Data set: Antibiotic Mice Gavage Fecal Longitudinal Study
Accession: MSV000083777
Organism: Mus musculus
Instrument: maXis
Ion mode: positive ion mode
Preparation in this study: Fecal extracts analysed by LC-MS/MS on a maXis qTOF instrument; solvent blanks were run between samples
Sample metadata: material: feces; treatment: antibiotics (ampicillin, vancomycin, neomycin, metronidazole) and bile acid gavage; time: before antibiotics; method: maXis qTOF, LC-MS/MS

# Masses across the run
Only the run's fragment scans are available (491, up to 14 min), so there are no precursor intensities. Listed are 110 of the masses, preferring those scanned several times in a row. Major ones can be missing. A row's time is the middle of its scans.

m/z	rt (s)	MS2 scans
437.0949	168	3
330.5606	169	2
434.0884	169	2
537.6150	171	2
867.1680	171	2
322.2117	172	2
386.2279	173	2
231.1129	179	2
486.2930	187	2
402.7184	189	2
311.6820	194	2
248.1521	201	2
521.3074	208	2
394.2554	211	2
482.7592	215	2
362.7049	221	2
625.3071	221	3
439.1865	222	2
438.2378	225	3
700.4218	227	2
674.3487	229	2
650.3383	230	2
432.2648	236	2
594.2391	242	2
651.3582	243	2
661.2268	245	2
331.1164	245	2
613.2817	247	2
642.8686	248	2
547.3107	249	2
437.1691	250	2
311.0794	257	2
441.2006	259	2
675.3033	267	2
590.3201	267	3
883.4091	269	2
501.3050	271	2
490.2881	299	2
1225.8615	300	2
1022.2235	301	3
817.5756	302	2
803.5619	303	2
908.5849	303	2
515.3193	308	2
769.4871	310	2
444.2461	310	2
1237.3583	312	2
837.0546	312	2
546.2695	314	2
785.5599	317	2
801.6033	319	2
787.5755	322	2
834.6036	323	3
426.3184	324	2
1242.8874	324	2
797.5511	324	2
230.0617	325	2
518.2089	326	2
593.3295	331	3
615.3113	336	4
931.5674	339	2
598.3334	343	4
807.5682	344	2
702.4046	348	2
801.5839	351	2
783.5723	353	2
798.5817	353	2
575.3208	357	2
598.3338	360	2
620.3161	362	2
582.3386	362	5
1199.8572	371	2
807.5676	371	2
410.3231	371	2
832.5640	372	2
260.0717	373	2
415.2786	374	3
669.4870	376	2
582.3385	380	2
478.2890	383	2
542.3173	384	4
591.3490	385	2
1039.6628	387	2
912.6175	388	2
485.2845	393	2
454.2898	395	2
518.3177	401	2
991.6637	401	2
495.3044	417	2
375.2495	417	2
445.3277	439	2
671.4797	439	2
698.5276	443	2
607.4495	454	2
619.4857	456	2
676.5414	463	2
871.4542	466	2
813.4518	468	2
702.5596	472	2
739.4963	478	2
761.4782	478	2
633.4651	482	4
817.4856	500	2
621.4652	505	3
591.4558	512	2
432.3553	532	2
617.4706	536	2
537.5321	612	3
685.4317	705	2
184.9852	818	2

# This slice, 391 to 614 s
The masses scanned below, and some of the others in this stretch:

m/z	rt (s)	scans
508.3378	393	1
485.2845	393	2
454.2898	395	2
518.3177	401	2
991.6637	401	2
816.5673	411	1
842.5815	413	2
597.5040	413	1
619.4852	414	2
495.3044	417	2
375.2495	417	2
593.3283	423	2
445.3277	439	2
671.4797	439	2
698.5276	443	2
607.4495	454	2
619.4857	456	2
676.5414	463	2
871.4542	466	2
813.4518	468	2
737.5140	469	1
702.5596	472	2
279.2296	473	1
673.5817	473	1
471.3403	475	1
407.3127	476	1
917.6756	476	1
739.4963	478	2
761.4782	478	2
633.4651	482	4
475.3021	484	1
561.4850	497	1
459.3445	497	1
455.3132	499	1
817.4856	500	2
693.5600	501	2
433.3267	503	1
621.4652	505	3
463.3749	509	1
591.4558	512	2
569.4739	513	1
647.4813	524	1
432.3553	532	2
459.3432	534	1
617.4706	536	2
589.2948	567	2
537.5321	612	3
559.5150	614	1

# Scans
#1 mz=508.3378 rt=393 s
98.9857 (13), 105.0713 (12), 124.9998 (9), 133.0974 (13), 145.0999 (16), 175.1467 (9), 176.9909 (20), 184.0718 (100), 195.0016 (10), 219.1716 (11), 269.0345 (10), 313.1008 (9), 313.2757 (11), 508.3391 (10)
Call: Tentatively the lipid LPC 17:1 or its isomer PC O-17:1 (C25H50NO7P, [M+H]+). (p = 0.58).
Annotated peaks:
- 124.9998 = C2H6O4P+
- 145.0999 = C11H13+
- 175.1467 = C13H19+
- 184.0718 = C5H15NO4P+
- 313.2757 = C22H35N+•
- 508.3391 = C25H51NO7P+ (precursor)

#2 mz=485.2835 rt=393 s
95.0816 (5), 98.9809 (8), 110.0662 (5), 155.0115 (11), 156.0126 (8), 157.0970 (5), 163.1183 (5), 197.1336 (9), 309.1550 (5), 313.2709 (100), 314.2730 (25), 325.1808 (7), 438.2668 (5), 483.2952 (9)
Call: Likely the lipid LPG 16:0 (C22H45O9P, [M+H]+). (p = 0.76).
Annotated peaks:
- 313.2709 = C19H37O3+

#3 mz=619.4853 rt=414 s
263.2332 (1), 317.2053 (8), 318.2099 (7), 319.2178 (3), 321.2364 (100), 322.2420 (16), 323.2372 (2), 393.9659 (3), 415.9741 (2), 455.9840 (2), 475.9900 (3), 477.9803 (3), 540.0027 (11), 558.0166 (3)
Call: Best ion formula, uncertain: C36H68NaO6+. A better scan would help confirm this. Some main peaks are unassigned, so the spectrum may be mixed.

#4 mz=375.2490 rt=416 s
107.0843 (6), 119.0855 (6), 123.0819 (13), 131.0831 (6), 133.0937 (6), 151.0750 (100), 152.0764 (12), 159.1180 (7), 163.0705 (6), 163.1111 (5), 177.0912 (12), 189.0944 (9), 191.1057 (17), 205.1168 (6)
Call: Low-mass fragments fit 119.0855 C9H11+, 107.0843 C8H11+.

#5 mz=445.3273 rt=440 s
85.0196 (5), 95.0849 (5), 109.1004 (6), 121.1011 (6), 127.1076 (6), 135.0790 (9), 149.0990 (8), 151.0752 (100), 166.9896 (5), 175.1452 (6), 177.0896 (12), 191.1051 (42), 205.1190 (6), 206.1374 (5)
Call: Ion C28H45O4+, likely [M+H]+ of C28H44O4; structure open. (p = 0.84).
Annotated peaks:
- 95.0849 = C7H11+
- 109.1004 = C8H13+
- 121.1011 = C9H13+
- 135.0790 = C9H11O+
- 151.0752 = C9H11O2+
- 177.0896 = C11H13O2+
- 191.1051 = C12H15O2+

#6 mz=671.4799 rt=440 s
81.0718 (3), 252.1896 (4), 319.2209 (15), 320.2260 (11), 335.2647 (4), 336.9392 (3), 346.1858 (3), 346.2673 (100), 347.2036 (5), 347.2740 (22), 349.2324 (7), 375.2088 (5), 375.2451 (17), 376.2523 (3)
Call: Best ion formula, uncertain: C39H68NaO7+. A better scan would help confirm this.

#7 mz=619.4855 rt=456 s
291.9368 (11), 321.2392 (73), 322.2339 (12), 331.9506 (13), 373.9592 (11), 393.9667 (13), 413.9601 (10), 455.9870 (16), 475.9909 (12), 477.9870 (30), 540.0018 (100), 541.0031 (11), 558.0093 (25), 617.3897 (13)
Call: Best ion formula, uncertain: C36H68NaO6+. A better scan would help confirm this. Some main peaks are unassigned, so the spectrum may be mixed.

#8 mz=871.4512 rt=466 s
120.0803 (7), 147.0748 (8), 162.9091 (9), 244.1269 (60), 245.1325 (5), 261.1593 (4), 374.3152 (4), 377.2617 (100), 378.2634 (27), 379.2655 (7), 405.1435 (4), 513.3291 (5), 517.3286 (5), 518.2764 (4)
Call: Low-mass fragments fit 147.0748 C5H11N2O3+, 120.0803 C8H10N+.

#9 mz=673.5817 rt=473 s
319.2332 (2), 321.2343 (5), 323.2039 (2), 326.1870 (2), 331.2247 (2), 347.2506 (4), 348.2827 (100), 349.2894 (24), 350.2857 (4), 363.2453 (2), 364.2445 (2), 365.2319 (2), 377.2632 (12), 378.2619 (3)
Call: Composition C40H78N2NaO4+; not identified further.

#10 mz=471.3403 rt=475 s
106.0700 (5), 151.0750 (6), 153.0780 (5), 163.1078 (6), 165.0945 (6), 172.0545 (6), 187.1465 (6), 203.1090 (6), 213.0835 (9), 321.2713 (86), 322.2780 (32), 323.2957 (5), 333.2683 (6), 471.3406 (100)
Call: Best ion formula, uncertain: C28H48NaO4+. A better scan would help confirm this.

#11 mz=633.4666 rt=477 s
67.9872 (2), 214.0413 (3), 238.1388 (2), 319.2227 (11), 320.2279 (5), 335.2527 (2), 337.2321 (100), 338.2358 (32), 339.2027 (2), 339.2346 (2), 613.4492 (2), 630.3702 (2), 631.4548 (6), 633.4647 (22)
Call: Ion C36H66NaO7+, likely [M+Na]+ of C36H66O7; structure open. (p = 0.70).
Ranked candidates for C36H66O7 [M+Na]+:
- CCCCCC=CCC(O)C(O)CCCCCCCC(=O)OC(CCCCCCCC(=O)O)C(O)CC=CCCCCC (in silico): 0.06
- CCCCCC=CCC(O)C(O)CCCCCCCC(=O)OC(CC=CCCCCC)C(O)CCCCCCCC(=O)O (in silico): 0.03
- CCCCCCC(O)CC=CCCCCCCC(O)C(=O)OC(CCCCCCC=CCC(O)CCCCCC)C(=O)O (in silico): 0.03
- none of these: 0.88
Annotated peaks:
- 319.2227 = C18H32NaO3+
- 337.2321 = C18H34NaO4+
- 633.4647 = C36H66NaO7+ (precursor)

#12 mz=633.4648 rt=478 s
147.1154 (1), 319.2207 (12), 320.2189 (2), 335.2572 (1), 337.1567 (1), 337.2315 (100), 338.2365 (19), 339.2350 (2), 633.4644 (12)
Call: Ion C36H66NaO7+, likely [M+Na]+ of C36H66O7; structure open. (p = 0.71).
Ranked candidates for C36H66O7 [M+Na]+:
- CCCCCC=CCC(O)C(O)CCCCCCCC(=O)OC(CCCCCCCC(=O)O)C(O)CC=CCCCCC (in silico): 0.06
- CCCCCC=CCC(O)C(O)CCCCCCCC(=O)OC(CC=CCCCCC)C(O)CCCCCCCC(=O)O (in silico): 0.03
- CCCCCCC(O)CC=CCCCCCCC(O)C(=O)OC(CCCCCCC=CCC(O)CCCCCC)C(=O)O (in silico): 0.03
- none of these: 0.88
Annotated peaks:
- 319.2207 = C18H32NaO3+
- 337.2315 = C18H34NaO4+
- 633.4644 = C36H66NaO7+ (precursor)

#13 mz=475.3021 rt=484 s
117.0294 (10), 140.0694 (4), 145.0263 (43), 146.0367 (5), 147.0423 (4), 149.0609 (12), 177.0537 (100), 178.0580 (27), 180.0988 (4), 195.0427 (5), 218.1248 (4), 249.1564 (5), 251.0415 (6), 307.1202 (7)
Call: Best ion formula, uncertain: C28H43O6+. A better scan would help confirm this. (p = 0.72).
Ranked candidates for C28H42O6 [M+H]+:
- COc1cc(C=CC(=O)OCCCCCCCCC=CCCCCCCCC(=O)O)ccc1O: 0.13
- COC(=O)C=CCCCCCCCCCCCCCCOC(=O)C=Cc1ccc(O)c(OC)c1: 0.10
- none of these: 0.77
Annotated peaks:
- 177.0537 = C10H9O3+
- 195.0427 = C13H7O2+

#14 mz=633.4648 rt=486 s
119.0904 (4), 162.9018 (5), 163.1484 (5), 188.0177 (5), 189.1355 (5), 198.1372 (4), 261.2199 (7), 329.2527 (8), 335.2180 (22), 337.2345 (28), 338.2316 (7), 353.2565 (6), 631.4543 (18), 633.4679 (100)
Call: Best ion formula, uncertain: C36H66NaO7+. A better scan would help confirm this. (p = 0.61).
Annotated peaks:
- 163.1484 = C12H19+
- 261.2199 = C18H29O+
- 633.4679 = C36H66NaO7+ (precursor)

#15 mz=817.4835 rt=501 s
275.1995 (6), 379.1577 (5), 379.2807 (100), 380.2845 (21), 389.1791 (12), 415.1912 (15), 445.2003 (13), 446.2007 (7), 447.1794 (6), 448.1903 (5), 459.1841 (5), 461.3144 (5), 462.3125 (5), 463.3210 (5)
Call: Tentatively the lipid PI 31:1 (C40H75O13P, [M+Na]+). This ion alone may not settle the call. (p = 0.66).
Annotated peaks:
- 275.1995 = C18H27O2+
- 389.1791 = C18H29O9+
- 415.1912 = C18H32NaO9+
- 461.3144 = C26H47NaO3P+

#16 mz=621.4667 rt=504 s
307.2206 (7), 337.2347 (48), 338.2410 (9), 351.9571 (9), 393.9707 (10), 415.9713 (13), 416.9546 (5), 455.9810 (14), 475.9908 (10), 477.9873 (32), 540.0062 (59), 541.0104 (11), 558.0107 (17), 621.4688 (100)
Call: Best ion formula, uncertain: C35H66NaO7+. A better scan would help confirm this. Some main peaks are unassigned, so the spectrum may be mixed.

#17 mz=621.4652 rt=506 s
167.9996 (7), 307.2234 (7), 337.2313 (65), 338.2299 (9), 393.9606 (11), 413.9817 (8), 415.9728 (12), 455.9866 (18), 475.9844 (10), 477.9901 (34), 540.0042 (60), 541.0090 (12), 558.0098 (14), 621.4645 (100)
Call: Best ion formula, uncertain: C35H66NaO7+. A better scan would help confirm this.

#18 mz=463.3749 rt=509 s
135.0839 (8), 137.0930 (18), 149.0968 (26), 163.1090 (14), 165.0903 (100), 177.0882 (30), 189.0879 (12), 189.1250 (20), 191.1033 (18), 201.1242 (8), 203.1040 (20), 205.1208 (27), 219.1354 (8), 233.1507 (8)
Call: Composition C29H51O4+; not identified further. A better scan would help confirm this.

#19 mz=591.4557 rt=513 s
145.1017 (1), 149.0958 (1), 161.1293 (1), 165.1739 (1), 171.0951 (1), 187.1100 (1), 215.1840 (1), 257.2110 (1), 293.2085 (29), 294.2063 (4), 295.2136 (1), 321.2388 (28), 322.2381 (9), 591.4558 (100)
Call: Best ion formula, uncertain: C34H64NaO6+. A better scan would help confirm this. (p = 0.71)

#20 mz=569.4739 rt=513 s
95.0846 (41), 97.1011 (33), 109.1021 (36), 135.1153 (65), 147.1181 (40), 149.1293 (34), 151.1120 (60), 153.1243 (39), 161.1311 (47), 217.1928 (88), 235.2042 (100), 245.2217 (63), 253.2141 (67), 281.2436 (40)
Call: Low-mass fragments fit 161.1311 C12H17+, 151.1120 C10H15O+, 97.1011 C7H13+, 95.0846 C7H11+.

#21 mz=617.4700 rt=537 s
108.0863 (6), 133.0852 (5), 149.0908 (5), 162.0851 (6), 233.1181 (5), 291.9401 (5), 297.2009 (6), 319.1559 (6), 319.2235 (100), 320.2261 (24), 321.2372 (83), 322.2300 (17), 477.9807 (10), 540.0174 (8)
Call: Best ion formula, uncertain: C36H66NaO6+. A better scan would help confirm this. (p = 0.71).
Annotated peaks:
- 297.2009 = C15H30NaO4+
- 321.2372 = C18H34NaO3+

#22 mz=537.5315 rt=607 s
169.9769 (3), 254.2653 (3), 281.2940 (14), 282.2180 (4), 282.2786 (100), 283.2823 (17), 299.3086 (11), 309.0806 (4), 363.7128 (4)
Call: Ion C34H69N2O2+, likely [M+H]+ of C34H68N2O2; structure open. A better scan would help confirm this. (p = 0.90).
Ranked candidates for C34H68N2O2 [M+H]+:
- N-[2-(hexadecanoylamino)ethyl]hexadecanamide, CCCCCCCCCCCCCCCC(=O)NCCNC(=O)CCCCCCCCCCCCCCC: 0.45
- none of these: 0.55
Annotated peaks:
- 281.2940 = C18H37N2+
- 282.2786 = C18H36NO+

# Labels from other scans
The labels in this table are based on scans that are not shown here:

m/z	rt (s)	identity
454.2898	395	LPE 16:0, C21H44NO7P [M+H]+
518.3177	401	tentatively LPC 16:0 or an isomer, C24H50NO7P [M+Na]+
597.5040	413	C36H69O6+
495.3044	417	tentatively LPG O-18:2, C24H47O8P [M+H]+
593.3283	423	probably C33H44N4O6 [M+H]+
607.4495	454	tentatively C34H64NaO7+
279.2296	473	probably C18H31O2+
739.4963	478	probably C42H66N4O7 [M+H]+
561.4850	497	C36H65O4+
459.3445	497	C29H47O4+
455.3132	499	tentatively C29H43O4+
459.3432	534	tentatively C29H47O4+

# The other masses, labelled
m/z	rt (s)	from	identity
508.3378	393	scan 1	tentatively LPC 17:1 or its isomer PC O-17:1, C25H50NO7P [M+H]+
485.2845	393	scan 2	likely LPG 16:0, C22H45O9P [M+H]+
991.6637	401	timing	probably [2M+H]+ of the molecule that gives 518.3177 (tentatively LPC 16:0 or an isomer)
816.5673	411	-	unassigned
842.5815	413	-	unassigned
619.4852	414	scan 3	tentatively C36H68NaO6+ (the spectrum may be mixed)
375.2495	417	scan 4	unassigned
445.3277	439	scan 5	probably C28H44O4 [M+H]+
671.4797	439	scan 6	tentatively C39H68NaO7+
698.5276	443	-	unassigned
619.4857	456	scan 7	tentatively C36H68NaO6+ (the spectrum may be mixed)
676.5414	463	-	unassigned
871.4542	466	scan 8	unassigned
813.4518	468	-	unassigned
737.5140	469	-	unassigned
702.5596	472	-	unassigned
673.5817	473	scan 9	probably C40H78N2NaO4+
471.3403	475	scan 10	tentatively C28H48NaO4+
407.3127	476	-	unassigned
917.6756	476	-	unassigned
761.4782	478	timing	probably [M+Na]+ of the molecule that gives 739.4963 (C42H66N4O7)
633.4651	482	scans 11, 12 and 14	probably C36H66O7 [M+Na]+
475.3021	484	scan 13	tentatively C28H43O6+
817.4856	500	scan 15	tentatively PI 31:1, C40H75O13P [M+Na]+
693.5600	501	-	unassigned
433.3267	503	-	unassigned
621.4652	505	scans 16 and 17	tentatively C35H66NaO7+ (the spectrum may be mixed)
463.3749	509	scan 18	probably C29H51O4+
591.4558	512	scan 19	tentatively C34H64NaO6+
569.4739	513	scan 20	unassigned
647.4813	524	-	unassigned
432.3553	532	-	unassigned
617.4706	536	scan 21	tentatively C36H66NaO6+
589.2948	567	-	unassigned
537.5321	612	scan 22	probably C34H68N2O2 [M+H]+
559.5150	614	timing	probably [M+Na]+ of the molecule that gives 537.5321 (C34H68N2O2)

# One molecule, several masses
- At 401 s, 2 masses probably come from one molecule, tentatively LPC 16:0 or an isomer (C24H50NO7P): 518.3177 [M+Na]+ and 991.6637 [2M+H]+.
- At 478 s, 2 masses probably come from one molecule, C42H66N4O7: 739.4963 [M+H]+ and 761.4782 [M+Na]+.
- At 612 s, 2 masses probably come from one molecule, C34H68N2O2: 537.5321 [M+H]+ and 559.5150 [M+Na]+.